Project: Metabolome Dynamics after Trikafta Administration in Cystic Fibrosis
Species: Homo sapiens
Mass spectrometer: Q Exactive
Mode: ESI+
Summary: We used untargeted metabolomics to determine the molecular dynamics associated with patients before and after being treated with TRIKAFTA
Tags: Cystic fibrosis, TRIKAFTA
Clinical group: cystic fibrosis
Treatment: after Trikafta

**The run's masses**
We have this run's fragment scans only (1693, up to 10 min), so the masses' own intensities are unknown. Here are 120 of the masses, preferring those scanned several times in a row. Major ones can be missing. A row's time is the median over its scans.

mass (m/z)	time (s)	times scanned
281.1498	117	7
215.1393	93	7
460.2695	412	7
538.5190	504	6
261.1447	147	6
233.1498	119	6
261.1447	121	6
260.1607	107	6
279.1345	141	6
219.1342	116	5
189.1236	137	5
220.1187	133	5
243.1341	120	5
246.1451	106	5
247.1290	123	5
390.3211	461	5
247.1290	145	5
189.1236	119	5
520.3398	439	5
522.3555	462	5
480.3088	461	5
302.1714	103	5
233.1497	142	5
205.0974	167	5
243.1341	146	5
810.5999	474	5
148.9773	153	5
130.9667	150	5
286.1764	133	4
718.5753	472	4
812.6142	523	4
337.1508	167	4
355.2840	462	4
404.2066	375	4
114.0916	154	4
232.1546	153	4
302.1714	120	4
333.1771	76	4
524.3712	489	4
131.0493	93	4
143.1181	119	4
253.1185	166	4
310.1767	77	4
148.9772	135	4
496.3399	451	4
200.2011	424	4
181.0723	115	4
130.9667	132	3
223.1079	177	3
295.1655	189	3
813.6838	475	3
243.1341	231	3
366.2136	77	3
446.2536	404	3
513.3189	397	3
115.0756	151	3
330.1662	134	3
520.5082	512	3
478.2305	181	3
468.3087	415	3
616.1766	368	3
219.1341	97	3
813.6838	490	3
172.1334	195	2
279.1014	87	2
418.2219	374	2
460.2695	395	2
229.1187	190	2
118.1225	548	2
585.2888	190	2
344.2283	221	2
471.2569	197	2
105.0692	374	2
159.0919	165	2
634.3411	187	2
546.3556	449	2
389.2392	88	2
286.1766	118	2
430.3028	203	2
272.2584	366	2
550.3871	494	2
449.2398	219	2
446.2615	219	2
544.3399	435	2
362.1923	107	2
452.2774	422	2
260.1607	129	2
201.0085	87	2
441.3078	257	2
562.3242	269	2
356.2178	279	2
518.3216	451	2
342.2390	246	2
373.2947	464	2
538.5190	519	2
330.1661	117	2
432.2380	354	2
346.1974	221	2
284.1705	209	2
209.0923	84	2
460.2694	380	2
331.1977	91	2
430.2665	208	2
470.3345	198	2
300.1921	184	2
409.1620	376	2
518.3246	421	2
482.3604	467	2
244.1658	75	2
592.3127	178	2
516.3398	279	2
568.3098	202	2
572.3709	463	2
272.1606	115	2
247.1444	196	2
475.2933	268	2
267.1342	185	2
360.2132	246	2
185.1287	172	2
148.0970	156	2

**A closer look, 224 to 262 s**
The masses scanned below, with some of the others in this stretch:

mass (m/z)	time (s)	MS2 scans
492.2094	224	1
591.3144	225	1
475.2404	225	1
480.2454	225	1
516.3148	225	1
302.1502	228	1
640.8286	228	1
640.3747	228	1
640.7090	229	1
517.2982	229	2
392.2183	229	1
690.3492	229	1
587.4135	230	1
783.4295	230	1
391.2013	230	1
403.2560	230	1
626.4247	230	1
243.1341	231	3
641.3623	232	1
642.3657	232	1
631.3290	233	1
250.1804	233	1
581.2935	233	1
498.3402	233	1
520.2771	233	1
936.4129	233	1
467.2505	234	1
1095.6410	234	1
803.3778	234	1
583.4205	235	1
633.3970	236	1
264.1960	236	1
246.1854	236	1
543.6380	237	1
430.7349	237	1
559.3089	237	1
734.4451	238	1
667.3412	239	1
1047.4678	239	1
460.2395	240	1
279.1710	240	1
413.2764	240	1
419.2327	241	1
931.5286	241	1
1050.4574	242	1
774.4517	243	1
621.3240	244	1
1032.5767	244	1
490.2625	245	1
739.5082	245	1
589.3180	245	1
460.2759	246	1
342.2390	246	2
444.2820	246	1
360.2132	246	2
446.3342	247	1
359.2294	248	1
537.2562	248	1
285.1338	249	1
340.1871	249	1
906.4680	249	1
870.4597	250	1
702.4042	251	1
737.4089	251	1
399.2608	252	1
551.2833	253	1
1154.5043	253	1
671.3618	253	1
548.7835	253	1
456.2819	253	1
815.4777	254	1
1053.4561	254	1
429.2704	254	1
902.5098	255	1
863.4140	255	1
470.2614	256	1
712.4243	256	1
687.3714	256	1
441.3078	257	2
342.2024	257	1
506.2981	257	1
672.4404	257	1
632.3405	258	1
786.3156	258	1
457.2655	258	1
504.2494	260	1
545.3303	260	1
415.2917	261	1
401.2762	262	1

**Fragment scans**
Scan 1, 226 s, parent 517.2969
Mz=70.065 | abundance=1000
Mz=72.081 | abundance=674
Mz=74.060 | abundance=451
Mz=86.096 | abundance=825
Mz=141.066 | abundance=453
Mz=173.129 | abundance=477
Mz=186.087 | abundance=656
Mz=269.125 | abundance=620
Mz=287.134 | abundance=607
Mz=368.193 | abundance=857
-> Ion C22H41N6O8+, likely [M+H]+ of C22H40N6O8; structure open. Confidence 0.97. Likely class: Carboxylic acids and derivatives.
Annotated peaks:
368.193 C16H26N5O5+
287.134 C11H19N4O5+
269.125 C11H17N4O4+
186.087 C7H12N3O3+
173.129 C8H17N2O2+
141.066 C6H9N2O2+
86.096 C5H12N+
74.060 C3H8NO+
72.081 C4H10N+
70.065 C4H8N+

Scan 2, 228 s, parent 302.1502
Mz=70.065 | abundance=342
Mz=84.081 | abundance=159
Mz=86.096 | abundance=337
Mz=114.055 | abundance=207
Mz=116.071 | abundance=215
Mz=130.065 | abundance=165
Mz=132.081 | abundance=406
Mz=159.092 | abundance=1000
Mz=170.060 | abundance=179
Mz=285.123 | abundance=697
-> [M+H]+ of C16H19N3O3. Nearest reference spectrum trp-pro, NC(Cc1c[nH]c2ccccc12)C(=O)N1CCCC1C(=O)O; the fit is partial, so an isomer is as likely. Class: Organic acids and derivatives > Carboxylic acids and derivatives.
Annotated peaks:
285.123 C16H17N2O3+ (loss of NH3)
170.060 C11H8NO+
159.092 C10H11N2+
132.081 C9H10N+

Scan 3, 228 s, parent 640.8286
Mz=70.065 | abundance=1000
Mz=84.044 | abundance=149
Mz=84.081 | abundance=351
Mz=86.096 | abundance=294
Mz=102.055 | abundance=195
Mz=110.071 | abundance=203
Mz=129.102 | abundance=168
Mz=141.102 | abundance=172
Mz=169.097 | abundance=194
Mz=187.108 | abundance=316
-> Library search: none. Formula: undetermined. Low-mass fragments fit 169.097 C8H13N2O2+, 141.102 C7H13N2O+, 129.102 C6H13N2O+, 110.071 C5H8N3+, 102.055 C4H8NO2+, 86.096 C5H12N+, 84.081 C5H10N+, 84.044 C4H6NO+, 70.065 C4H8N+. Possible markers: 110.071 (histidine immonium), 86.096 (leucine or isoleucine immonium), 84.081 (lysine or pipecolate immonium).

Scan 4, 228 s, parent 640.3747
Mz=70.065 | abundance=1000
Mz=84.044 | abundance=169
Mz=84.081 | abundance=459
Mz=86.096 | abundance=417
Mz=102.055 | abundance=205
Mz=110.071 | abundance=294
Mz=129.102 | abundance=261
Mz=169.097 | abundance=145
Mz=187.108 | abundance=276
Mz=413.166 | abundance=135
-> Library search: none. Formula: undetermined. Low-mass fragments fit 169.097 C8H13N2O2+, 129.102 C6H13N2O+, 110.071 C5H8N3+, 102.055 C4H8NO2+, 86.096 C5H12N+, 84.081 C5H10N+, 84.044 C4H6NO+, 70.065 C4H8N+. Possible markers: 110.071 (histidine immonium), 86.096 (leucine or isoleucine immonium), 84.081 (lysine or pipecolate immonium).

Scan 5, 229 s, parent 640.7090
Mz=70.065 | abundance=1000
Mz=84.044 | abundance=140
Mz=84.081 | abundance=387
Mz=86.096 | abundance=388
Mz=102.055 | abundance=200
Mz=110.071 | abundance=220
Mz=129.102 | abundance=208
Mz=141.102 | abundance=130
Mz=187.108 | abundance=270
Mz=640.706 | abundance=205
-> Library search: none. Formula: undetermined. Low-mass fragments fit 141.102 C7H13N2O+, 129.102 C6H13N2O+, 110.071 C5H8N3+, 102.055 C4H8NO2+, 86.096 C5H12N+, 84.081 C5H10N+, 84.044 C4H6NO+, 70.065 C4H8N+. Possible markers: 110.071 (histidine immonium), 86.096 (leucine or isoleucine immonium), 84.081 (lysine or pipecolate immonium).

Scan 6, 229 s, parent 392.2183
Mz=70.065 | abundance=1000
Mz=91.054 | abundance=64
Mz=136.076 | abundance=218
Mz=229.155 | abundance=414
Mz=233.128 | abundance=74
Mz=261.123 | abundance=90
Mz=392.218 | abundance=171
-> [M+H]+ of C20H29N3O5; a weak lead is Tyr-Pro-Ile, CCC(C)C(NC(=O)C1CCCN1C(=O)C(N)Cc1ccc(O)cc1)C(=O)O or something close to it. Confidence 0.53.
Annotated peaks:
392.218 C20H30N3O5+ (precursor)
261.123 C14H17N2O3+
233.128 C13H17N2O2+
229.155 C11H21N2O3+
136.076 C8H10NO+
91.054 C7H7+
70.065 C4H8N+
Candidates for C20H29N3O5 [M+H]+, with the chance of each:
0.19 Tyr-Pro-Ile, CCC(C)C(NC(=O)C1CCCN1C(=O)C(N)Cc1ccc(O)cc1)C(=O)O
0.18 Tyr-Pro-Leu, CC(C)CC(NC(=O)C1CCCN1C(=O)C(N)Cc1ccc(O)cc1)C(=O)O
0.63 other

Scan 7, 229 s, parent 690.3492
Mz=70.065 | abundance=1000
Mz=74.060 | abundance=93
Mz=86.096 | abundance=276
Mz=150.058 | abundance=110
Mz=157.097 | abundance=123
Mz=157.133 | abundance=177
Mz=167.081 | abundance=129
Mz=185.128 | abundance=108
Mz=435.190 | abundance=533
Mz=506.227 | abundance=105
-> Ion C29H52N7O10S+, likely [M+H]+ of C29H51N7O10S; structure open. Confidence 0.95. Likely class: Polypeptides.
Annotated peaks:
506.227 C20H36N5O8S+
435.190 C17H31N4O7S+
185.128 C9H17N2O2+
167.081 C8H11N2O2+
157.133 C8H17N2O+
157.097 C7H13N2O2+
150.058 C5H12NO2S+
86.096 C5H12N+
74.060 C3H8NO+
70.065 C4H8N+

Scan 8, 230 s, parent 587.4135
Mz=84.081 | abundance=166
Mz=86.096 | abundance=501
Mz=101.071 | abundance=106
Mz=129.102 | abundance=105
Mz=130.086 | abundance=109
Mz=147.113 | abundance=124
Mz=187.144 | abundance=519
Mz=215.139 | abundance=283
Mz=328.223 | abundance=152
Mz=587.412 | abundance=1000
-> Ion C28H55N6O7+, likely [M+H]+ of C28H54N6O7; structure open. Confidence 0.95. Likely class: Carboxylic acids and derivatives.
Annotated peaks:
587.412 C28H55N6O7+ (precursor)
328.223 C16H30N3O4+
215.139 C10H19N2O3+
187.144 C9H19N2O2+
147.113 C6H15N2O2+
130.086 C6H12NO2+
129.102 C6H13N2O+
101.071 C4H9N2O+
86.096 C5H12N+
84.081 C5H10N+

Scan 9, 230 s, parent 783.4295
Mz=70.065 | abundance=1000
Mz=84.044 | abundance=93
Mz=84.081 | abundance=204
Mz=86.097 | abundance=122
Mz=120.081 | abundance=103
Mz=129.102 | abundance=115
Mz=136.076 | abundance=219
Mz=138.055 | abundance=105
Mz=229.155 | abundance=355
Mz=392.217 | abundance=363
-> Comes out with scan 6, and together they fit one molecule, C20H29N3O5, as [M+H]+ there and [2M+H]+ here. [2M+H]+ of C20H29N3O5; a weak lead is Tyr-Pro-Ile, CCC(C)C(NC(=O)C1CCCN1C(=O)C(N)Cc1ccc(O)cc1)C(=O)O or something close to it. Another ion of the same compound would help confirm this. Confidence 0.51.
Annotated peaks:
392.217 C20H30N3O5+
229.155 C11H21N2O3+
138.055 C7H8NO2+
136.076 C8H10NO+
129.102 C6H13N2O+
120.081 C8H10N+
86.097 C5H12N+
84.081 C5H10N+
84.044 C4H6NO+
70.065 C4H8N+

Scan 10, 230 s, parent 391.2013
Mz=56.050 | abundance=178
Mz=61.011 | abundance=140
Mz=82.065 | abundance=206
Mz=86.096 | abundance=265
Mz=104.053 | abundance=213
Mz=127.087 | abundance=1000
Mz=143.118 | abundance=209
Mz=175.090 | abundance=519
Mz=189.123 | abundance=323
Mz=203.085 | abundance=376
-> Ion C16H31N4O5S+, likely [M+H]+ of C16H30N4O5S; structure open. Confidence 0.99. Likely class: Polypeptides.
Annotated peaks:
189.123 C8H17N2O3+
175.090 C7H15N2OS+
143.118 C7H15N2O+
127.087 C6H11N2O+
104.053 C4H10NS+
86.096 C5H12N+
82.065 C5H8N+
61.011 C2H5S+
56.050 C3H6N+

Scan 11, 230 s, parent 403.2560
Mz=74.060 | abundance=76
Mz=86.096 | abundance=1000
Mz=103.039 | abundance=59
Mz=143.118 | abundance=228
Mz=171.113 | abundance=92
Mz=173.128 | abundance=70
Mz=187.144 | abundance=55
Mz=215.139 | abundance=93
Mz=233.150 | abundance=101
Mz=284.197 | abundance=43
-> Ion C18H35N4O6+, likely [M+H]+ of C18H34N4O6; structure open. Confidence 0.96. Likely class: Polypeptides.
Annotated peaks:
284.197 C14H26N3O3+
233.150 C10H21N2O4+
215.139 C10H19N2O3+
187.144 C9H19N2O2+
173.128 C8H17N2O2+
171.113 C8H15N2O2+
143.118 C7H15N2O+
103.039 C4H7O3+
86.096 C5H12N+
74.060 C3H8NO+

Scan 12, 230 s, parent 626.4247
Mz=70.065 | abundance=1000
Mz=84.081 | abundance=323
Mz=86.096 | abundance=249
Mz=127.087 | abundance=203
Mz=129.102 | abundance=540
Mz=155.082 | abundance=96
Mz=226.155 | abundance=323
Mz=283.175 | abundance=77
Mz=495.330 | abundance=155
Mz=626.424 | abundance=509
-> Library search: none. Formula: undetermined. Low-mass fragments fit 155.082 C7H11N2O2+, 129.102 C6H13N2O+, 127.087 C6H11N2O+, 86.096 C5H12N+, 84.081 C5H10N+, 70.065 C4H8N+. Possible markers: 86.096 (leucine or isoleucine immonium), 84.081 (lysine or pipecolate immonium), 70.065 (proline immonium).

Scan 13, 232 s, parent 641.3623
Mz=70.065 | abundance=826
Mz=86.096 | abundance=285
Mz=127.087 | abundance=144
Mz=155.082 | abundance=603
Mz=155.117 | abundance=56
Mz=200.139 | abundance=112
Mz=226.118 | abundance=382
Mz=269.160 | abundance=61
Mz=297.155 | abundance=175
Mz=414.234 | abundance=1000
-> Ion C28H49N8O9+, likely [M+H]+ of C28H48N8O9; structure open. Confidence 0.99. Likely class: Carboxylic acids and derivatives.
Annotated peaks:
414.234 C18H32N5O6+
226.118 C10H16N3O3+
200.139 C9H18N3O2+
155.117 C8H15N2O+
155.082 C7H11N2O2+
127.087 C6H11N2O+
86.096 C5H12N+
70.065 C4H8N+

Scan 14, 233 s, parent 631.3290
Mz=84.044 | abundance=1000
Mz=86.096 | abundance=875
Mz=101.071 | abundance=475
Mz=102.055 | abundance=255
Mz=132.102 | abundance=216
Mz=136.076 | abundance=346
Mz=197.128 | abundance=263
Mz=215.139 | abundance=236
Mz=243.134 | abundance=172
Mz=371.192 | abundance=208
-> Ion C27H47N6O11+, likely [M+H]+ of C27H46N6O11; structure open. Confidence 0.92.
Annotated peaks:
243.134 C11H19N2O4+
215.139 C10H19N2O3+
197.128 C10H17N2O2+
136.076 C8H10NO+
132.102 C6H14NO2+
102.055 C4H8NO2+
101.071 C4H9N2O+
86.096 C5H12N+
84.044 C4H6NO+

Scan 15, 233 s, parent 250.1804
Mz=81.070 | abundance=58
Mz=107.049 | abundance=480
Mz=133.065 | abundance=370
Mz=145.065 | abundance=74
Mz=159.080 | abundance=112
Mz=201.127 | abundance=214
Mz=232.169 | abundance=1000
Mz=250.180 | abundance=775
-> [M+H]+ of N,O-Didesvenlafaxine (C15H23NO2); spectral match. C1CCCC(O)(C(CNC)c2ccc(O)cc2)C1 Stereochemistry is not determined. Compound class: Organooxygen compounds.
Annotated peaks:
250.180 C15H24NO2+ (precursor)
232.169 C15H22NO+ (loss of H2O)
201.127 C14H17O+
133.065 C9H9O+
107.049 C7H7O+
81.070 C6H9+

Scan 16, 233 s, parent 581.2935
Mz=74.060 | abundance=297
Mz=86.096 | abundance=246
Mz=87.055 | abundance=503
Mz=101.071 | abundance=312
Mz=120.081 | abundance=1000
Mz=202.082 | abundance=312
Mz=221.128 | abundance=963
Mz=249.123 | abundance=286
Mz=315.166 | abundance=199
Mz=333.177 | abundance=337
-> Ion C26H41N6O9+, likely [M+H]+ of C26H40N6O9; structure open. Confidence 0.99. Likely class: Carboxylic acids and derivatives.
Annotated peaks:
333.177 C13H25N4O6+
249.123 C13H17N2O3+
221.128 C12H17N2O2+
202.082 C7H12N3O4+
120.081 C8H10N+
101.071 C4H9N2O+
87.055 C3H7N2O+
86.096 C5H12N+
74.060 C3H8NO+

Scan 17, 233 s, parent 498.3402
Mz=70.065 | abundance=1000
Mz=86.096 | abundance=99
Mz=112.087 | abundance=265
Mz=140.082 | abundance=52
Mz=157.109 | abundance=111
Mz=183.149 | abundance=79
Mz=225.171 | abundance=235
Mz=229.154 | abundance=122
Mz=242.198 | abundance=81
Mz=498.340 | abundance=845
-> Ion C23H44N7O5+, likely [M+H]+ of C23H43N7O5; structure open. Confidence 0.96. Likely class: Polypeptides.
Annotated peaks:
498.340 C23H44N7O5+ (precursor)
242.198 C11H24N5O+
229.154 C11H21N2O3+
225.171 C11H21N4O+
183.149 C10H19N2O+
157.109 C6H13N4O+
140.082 C6H10N3O+
112.087 C5H10N3+
86.096 C5H12N+
70.065 C4H8N+

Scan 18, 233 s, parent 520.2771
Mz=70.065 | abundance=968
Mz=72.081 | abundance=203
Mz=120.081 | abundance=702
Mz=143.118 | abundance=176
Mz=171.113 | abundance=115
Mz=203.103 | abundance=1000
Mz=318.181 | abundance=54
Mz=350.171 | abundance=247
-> Ion C25H38N5O7+, likely [M+H]+ of C25H37N5O7; structure open. Confidence 1.00. Likely class: Polypeptides.
Annotated peaks:
350.171 C17H24N3O5+
318.181 C17H24N3O3+
203.103 C8H15N2O4+
171.113 C8H15N2O2+
143.118 C7H15N2O+
120.081 C8H10N+
72.081 C4H10N+
70.065 C4H8N+
Candidates for C25H37N5O7 [M+H]+, with the chance of each:
0.14 CC(N)C(=O)NC(C(=O)NC(Cc1ccccc1)C(=O)N1CCCC1C(=O)NC(CO)C(=O)O)C(C)C (in silico)
0.86 other

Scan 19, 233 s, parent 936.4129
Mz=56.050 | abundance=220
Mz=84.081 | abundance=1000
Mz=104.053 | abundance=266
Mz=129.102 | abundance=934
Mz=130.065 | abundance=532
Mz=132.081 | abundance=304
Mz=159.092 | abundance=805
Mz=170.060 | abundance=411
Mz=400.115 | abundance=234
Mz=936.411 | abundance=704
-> Ion C41H62N9O14S+, likely [M+H]+ of C41H61N9O14S; structure open. Confidence 0.92.
Annotated peaks:
936.411 C41H62N9O14S+ (precursor)
159.092 C10H11N2+
132.081 C9H10N+
130.065 C9H8N+
129.102 C6H13N2O+
104.053 C4H10NS+
84.081 C5H10N+
56.050 C3H6N+

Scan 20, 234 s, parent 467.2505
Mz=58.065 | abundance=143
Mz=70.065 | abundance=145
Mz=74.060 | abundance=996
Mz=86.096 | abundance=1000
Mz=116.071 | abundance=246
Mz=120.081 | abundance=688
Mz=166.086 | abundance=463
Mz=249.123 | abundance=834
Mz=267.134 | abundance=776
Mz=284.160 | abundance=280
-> Ion C22H35N4O7+, likely [M+H]+ of C22H34N4O7; structure open. Confidence 0.99. Likely class: Polypeptides.
Annotated peaks:
284.160 C13H22N3O4+
267.134 C13H19N2O4+
249.123 C13H17N2O3+
166.086 C9H12NO2+
120.081 C8H10N+
116.071 C5H10NO2+
86.096 C5H12N+
74.060 C3H8NO+
70.065 C4H8N+
58.065 C3H8N+
Candidates for C22H34N4O7 [M+H]+, with the chance of each:
0.10 CC(C)CC(N)C(=O)NC(CO)C(=O)NC(C(=O)NC(Cc1ccccc1)C(=O)O)C(C)O (in silico)
0.04 CCC(C)C(N)C(=O)NC(CO)C(=O)NC(C(=O)NC(Cc1ccccc1)C(=O)O)C(C)O (in silico)
0.86 other

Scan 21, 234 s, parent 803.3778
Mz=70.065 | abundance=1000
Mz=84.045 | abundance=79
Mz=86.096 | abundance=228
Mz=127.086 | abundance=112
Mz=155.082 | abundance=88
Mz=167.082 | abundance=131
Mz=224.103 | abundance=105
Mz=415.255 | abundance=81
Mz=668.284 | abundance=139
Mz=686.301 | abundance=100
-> Ion C33H55N8O15+, likely [M+H]+ of C33H54N8O15; structure open. Confidence 0.93. Likely class: Polypeptides.
Annotated peaks:
668.284 C25H44N6O15+•
224.103 C10H14N3O3+
167.082 C8H11N2O2+
155.082 C7H11N2O2+
127.086 C6H11N2O+
86.096 C5H12N+
84.045 C4H6NO+
70.065 C4H8N+

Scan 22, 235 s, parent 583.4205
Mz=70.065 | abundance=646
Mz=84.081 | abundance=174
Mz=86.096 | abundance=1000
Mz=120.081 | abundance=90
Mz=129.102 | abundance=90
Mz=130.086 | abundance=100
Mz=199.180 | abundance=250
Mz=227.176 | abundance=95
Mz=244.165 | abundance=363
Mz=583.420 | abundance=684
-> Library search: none. Formula: undetermined. Low-mass fragments fit 129.102 C6H13N2O+, 120.081 C8H10N+, 86.096 C5H12N+, 84.081 C5H10N+, 70.065 C4H8N+. Possible markers: 86.096 (leucine or isoleucine immonium), 84.081 (lysine or pipecolate immonium), 70.065 (proline immonium).

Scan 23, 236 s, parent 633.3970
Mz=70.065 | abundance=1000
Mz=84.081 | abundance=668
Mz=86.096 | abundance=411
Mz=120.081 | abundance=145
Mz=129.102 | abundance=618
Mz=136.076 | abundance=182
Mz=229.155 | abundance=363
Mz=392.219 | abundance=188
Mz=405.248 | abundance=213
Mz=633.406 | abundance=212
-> [M+H]+ of C32H52N6O7; a weak lead is CC(C)CC(N)C(=O)NC(CC(C)C)C(=O)N1CCCC1C(=O)NC(Cc1ccc(O)cc1)C(=O)NC(CCCCN)C(=O)O or something close to it. Confidence 0.51. Likely class: Polypeptides.
Annotated peaks:
405.248 C21H33N4O4+
229.155 C11H21N2O3+
136.076 C8H10NO+
129.102 C6H13N2O+
120.081 C8H10N+
86.096 C5H12N+
84.081 C5H10N+
70.065 C4H8N+

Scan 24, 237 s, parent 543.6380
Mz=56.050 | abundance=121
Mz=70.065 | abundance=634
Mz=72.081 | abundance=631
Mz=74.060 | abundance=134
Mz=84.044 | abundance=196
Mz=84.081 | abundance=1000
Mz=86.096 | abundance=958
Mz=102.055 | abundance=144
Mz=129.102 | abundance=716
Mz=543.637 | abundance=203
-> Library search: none. Formula: undetermined. Low-mass fragments fit 129.102 C6H13N2O+, 102.055 C4H8NO2+, 86.096 C5H12N+, 84.081 C5H10N+, 84.044 C4H6NO+, 74.060 C3H8NO+, 72.081 C4H10N+, 70.065 C4H8N+, 56.050 C3H6N+. Possible markers: 86.096 (leucine or isoleucine immonium), 84.081 (lysine or pipecolate immonium), 84.044 (glutamate or glutamine fragment).

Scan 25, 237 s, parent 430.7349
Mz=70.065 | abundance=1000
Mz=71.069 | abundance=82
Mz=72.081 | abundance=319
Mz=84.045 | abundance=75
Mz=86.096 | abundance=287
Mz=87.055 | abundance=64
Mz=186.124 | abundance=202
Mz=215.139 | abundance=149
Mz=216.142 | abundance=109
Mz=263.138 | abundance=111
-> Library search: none. Formula: undetermined. Low-mass fragments fit 87.055 C3H7N2O+, 86.096 C5H12N+, 84.045 C4H6NO+, 72.081 C4H10N+, 70.065 C4H8N+. Possible markers: 86.096 (leucine or isoleucine immonium), 70.065 (proline immonium).

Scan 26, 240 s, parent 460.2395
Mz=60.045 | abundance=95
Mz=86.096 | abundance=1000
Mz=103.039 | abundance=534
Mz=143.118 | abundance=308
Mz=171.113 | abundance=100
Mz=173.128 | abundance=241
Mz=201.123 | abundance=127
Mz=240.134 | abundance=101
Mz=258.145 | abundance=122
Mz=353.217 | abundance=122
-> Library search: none. Formula: undetermined. Low-mass fragments fit 173.128 C8H17N2O2+, 171.113 C8H15N2O2+, 143.118 C7H15N2O+, 103.039 C4H7O3+, 86.096 C5H12N+, 60.045 C2H6NO+. Possible markers: 86.096 (leucine or isoleucine immonium).

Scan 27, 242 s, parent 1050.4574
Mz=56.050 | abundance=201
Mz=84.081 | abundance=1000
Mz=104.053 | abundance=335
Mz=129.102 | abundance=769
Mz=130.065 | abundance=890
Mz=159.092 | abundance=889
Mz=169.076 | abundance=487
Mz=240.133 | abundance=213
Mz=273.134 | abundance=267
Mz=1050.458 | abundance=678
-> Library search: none. Formula: undetermined. Low-mass fragments fit 159.092 C10H11N2+, 130.065 C9H8N+, 129.102 C6H13N2O+, 84.081 C5H10N+, 56.050 C3H6N+. Possible markers: 159.092 (tryptophan immonium), 130.065 (indole methylene), 84.081 (lysine or pipecolate immonium).

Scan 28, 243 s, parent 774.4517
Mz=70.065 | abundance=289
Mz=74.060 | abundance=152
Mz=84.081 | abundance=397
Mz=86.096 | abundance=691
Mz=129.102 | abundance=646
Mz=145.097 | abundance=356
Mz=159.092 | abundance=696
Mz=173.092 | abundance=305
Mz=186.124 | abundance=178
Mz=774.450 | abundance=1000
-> Best ion formula, uncertain: C37H60N9O9+. Confidence 0.74.
Annotated peaks:
774.450 C37H60N9O9+ (precursor)
186.124 C8H16N3O2+
173.092 C7H13N2O3+
159.092 C10H11N2+
145.097 C6H13N2O2+
129.102 C6H13N2O+
86.096 C5H12N+
84.081 C5H10N+
74.060 C3H8NO+
70.065 C4H8N+

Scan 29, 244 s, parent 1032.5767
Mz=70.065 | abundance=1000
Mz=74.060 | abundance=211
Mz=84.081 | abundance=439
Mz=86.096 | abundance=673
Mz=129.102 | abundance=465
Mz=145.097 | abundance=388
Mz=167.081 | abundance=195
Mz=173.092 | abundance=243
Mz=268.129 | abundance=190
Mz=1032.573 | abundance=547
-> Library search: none. Formula: undetermined. Low-mass fragments fit 173.092 C7H13N2O3+, 167.081 C8H11N2O2+, 145.097 C6H13N2O2+, 129.102 C6H13N2O+, 86.096 C5H12N+, 84.081 C5H10N+, 74.060 C3H8NO+, 70.065 C4H8N+. Possible markers: 86.096 (leucine or isoleucine immonium), 84.081 (lysine or pipecolate immonium), 70.065 (proline immonium).

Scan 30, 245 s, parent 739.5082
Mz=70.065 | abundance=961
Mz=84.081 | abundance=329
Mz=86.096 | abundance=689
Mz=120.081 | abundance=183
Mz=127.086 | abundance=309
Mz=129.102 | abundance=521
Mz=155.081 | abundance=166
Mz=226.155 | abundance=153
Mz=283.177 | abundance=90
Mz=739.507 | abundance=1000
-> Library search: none. Formula: undetermined. Low-mass fragments fit 155.081 C7H11N2O2+, 129.102 C6H13N2O+, 127.086 C6H11N2O+, 120.081 C8H10N+, 86.096 C5H12N+, 84.081 C5H10N+, 70.065 C4H8N+. Possible markers: 120.081 (phenylalanine immonium), 86.096 (leucine or isoleucine immonium), 84.081 (lysine or pipecolate immonium).

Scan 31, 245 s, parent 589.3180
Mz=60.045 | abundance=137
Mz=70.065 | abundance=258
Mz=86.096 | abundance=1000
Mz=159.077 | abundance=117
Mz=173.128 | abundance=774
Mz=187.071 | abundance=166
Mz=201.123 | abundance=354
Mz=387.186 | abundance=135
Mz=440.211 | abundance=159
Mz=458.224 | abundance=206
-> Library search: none. Formula: undetermined. Low-mass fragments fit 173.128 C8H17N2O2+, 159.077 C6H11N2O3+, 86.096 C5H12N+, 70.065 C4H8N+, 60.045 C2H6NO+. Possible markers: 86.096 (leucine or isoleucine immonium), 70.065 (proline immonium).

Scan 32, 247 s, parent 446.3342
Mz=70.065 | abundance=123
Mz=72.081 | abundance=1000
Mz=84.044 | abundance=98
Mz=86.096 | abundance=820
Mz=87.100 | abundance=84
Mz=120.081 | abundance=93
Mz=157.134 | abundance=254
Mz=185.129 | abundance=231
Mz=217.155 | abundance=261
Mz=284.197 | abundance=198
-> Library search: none. Formula: undetermined. Low-mass fragments fit 157.134 C8H17N2O+, 120.081 C8H10N+, 86.096 C5H12N+, 84.044 C4H6NO+, 72.081 C4H10N+, 70.065 C4H8N+. Possible markers: 86.096 (leucine or isoleucine immonium).

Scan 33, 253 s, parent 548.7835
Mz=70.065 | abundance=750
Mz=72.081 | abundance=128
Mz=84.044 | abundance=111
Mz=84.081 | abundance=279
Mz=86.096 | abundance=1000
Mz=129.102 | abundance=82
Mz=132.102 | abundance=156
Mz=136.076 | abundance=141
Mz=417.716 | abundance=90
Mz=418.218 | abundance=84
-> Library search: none. Formula: undetermined. Low-mass fragments fit 136.076 C8H10NO+, 132.102 C6H14NO2+, 129.102 C6H13N2O+, 86.096 C5H12N+, 84.081 C5H10N+, 84.044 C4H6NO+, 72.081 C4H10N+, 70.065 C4H8N+. Possible markers: 86.096 (leucine or isoleucine immonium), 84.081 (lysine or pipecolate immonium), 70.065 (proline immonium).

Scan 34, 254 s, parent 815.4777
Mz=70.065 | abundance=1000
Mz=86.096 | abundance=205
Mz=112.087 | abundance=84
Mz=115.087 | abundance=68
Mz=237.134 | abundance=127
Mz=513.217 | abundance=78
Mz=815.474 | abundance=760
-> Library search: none. Formula: undetermined. Low-mass fragments fit 115.087 C5H11N2O+, 112.087 C5H10N3+, 86.096 C5H12N+, 70.065 C4H8N+. Possible markers: 86.096 (leucine or isoleucine immonium), 70.065 (proline immonium).

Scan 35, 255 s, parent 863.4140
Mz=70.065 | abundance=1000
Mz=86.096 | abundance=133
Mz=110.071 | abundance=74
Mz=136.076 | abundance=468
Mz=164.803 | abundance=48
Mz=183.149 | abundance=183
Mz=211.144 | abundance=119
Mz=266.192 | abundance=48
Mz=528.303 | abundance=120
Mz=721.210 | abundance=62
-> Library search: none. Formula: undetermined. Low-mass fragments fit 136.076 C8H10NO+, 110.071 C5H8N3+, 86.096 C5H12N+, 70.065 C4H8N+. Possible markers: 136.076 (tyrosine immonium), 70.065 (proline immonium).

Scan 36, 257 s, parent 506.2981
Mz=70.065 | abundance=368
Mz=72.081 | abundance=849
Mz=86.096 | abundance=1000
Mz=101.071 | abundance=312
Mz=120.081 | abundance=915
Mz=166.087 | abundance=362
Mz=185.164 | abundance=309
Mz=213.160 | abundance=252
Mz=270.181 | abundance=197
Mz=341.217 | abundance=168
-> Ion C25H40N5O6+, likely [M+H]+ of C25H39N5O6; structure open. Confidence 0.85.
Annotated peaks:
341.217 C16H29N4O4+
270.181 C13H24N3O3+
213.160 C11H21N2O2+
185.164 C10H21N2O+
166.087 C9H12NO2+
120.081 C8H10N+
101.071 C4H9N2O+
86.096 C5H12N+
72.081 C4H10N+
70.065 C4H8N+

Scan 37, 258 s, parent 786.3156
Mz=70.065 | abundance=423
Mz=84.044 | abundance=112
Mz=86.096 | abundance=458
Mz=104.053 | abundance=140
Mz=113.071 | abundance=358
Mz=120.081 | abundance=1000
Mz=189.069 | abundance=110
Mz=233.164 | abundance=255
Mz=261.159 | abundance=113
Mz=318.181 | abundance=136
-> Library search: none. Formula: undetermined. Low-mass fragments fit 120.081 C8H10N+, 113.071 C5H9N2O+, 86.096 C5H12N+, 84.044 C4H6NO+, 70.065 C4H8N+. Possible markers: 120.081 (phenylalanine immonium), 86.096 (leucine or isoleucine immonium), 70.065 (proline immonium).

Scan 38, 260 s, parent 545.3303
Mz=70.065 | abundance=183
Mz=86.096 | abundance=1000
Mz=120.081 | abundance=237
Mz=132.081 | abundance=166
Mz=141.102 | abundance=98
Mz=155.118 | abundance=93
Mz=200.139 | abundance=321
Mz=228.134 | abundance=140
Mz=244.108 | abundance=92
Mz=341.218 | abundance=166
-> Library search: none. Tentative formulas, best first: C24H45N6O8+, score 0.17. Low-mass fragments fit 155.118 C8H15N2O+, 141.102 C7H13N2O+, 132.081 C9H10N+, 120.081 C8H10N+, 86.096 C5H12N+, 70.065 C4H8N+. Possible markers: 120.081 (phenylalanine immonium), 86.096 (leucine or isoleucine immonium), 70.065 (proline immonium).

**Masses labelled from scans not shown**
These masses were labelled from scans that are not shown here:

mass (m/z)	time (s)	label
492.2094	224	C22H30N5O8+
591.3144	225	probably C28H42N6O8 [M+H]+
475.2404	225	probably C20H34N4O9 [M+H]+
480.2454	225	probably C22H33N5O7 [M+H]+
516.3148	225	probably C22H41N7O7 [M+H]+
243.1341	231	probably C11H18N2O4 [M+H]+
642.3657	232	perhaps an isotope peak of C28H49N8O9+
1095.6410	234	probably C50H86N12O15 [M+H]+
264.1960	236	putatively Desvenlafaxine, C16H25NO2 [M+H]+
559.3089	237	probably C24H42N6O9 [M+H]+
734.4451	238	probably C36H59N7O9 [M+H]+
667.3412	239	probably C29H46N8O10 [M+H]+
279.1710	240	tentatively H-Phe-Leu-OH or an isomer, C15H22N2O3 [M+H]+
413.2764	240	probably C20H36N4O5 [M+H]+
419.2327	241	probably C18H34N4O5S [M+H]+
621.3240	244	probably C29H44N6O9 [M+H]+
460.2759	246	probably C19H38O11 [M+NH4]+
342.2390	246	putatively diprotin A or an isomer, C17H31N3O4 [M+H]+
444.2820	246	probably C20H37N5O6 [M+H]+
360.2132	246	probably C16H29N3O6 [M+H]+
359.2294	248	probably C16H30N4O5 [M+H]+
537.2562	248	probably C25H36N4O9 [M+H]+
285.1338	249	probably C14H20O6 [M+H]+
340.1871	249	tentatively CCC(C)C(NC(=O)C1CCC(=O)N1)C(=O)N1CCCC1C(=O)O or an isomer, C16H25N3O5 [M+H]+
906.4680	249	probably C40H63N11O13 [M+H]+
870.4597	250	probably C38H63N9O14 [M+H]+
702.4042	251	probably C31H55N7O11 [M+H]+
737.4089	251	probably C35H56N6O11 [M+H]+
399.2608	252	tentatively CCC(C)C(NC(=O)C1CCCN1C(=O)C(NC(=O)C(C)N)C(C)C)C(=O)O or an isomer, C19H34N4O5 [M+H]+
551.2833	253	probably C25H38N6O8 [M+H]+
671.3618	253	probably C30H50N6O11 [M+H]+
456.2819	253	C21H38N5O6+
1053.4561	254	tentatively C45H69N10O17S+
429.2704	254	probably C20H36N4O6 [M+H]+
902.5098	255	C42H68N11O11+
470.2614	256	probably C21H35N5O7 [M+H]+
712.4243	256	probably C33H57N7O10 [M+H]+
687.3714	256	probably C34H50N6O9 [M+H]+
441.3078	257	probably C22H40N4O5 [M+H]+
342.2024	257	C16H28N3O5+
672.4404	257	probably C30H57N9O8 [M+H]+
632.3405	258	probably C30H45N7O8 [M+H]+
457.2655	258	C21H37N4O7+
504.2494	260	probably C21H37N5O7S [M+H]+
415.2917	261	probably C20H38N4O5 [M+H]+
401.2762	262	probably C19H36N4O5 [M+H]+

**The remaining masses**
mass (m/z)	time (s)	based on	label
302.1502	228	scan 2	tentatively trp-pro or an isomer, C16H19N3O3 [M+H]+
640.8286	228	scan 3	unassigned
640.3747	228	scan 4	unassigned
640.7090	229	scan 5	unassigned
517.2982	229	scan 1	probably C22H40N6O8 [M+H]+
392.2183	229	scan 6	tentatively Tyr-Pro-Ile or an isomer, C20H29N3O5 [M+H]+
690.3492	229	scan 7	probably C29H51N7O10S [M+H]+
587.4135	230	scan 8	probably C28H54N6O7 [M+H]+
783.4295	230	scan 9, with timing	probably [2M+H]+ of the molecule that gives 392.2183 (tentatively Tyr-Pro-Ile or an isomer)
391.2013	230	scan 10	probably C16H30N4O5S [M+H]+
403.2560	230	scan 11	probably C18H34N4O6 [M+H]+
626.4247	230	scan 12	unassigned
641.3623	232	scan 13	probably C28H48N8O9 [M+H]+
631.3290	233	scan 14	probably C27H46N6O11 [M+H]+
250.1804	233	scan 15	putatively N,O-Didesvenlafaxine, C15H23NO2 [M+H]+
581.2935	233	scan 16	probably C26H40N6O9 [M+H]+
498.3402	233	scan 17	probably C23H43N7O5 [M+H]+
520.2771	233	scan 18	probably C25H37N5O7 [M+H]+
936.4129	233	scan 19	probably C41H61N9O14S [M+H]+
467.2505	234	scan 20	probably C22H34N4O7 [M+H]+
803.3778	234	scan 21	probably C33H54N8O15 [M+H]+
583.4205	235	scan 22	unassigned
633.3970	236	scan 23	tentatively CC(C)CC(N)C(=O)NC(CC(C)C)C(=O)N1CCCC1C(=O)NC(Cc1ccc(O)cc1)C(=O)NC(CCCCN)C(=O)O or an isomer, C32H52N6O7 [M+H]+
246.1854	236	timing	probably [M+H-H2O]+ of the molecule that gives 264.1960 (putatively Desvenlafaxine)
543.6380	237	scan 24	unassigned
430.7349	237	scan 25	unassigned
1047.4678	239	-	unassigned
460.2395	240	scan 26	unassigned
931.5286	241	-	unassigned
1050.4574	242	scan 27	unassigned
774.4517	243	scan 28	tentatively C37H60N9O9+
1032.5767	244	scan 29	unassigned
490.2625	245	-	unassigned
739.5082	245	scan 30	unassigned
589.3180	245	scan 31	unassigned
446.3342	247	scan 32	unassigned
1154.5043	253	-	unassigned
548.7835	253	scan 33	unassigned
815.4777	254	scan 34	unassigned
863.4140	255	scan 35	unassigned
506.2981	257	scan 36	probably C25H39N5O6 [M+H]+
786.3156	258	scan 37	unassigned
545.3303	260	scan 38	unassigned

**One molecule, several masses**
- At 229 s, 2 masses probably come from one molecule, tentatively Tyr-Pro-Ile or an isomer (C20H29N3O5): 392.2183 [M+H]+ and 783.4295 [2M+H]+.
- At 236 s, 2 masses probably come from one molecule, putatively Desvenlafaxine (C16H25NO2): 264.1960 [M+H]+ and 246.1854 [M+H-H2O]+.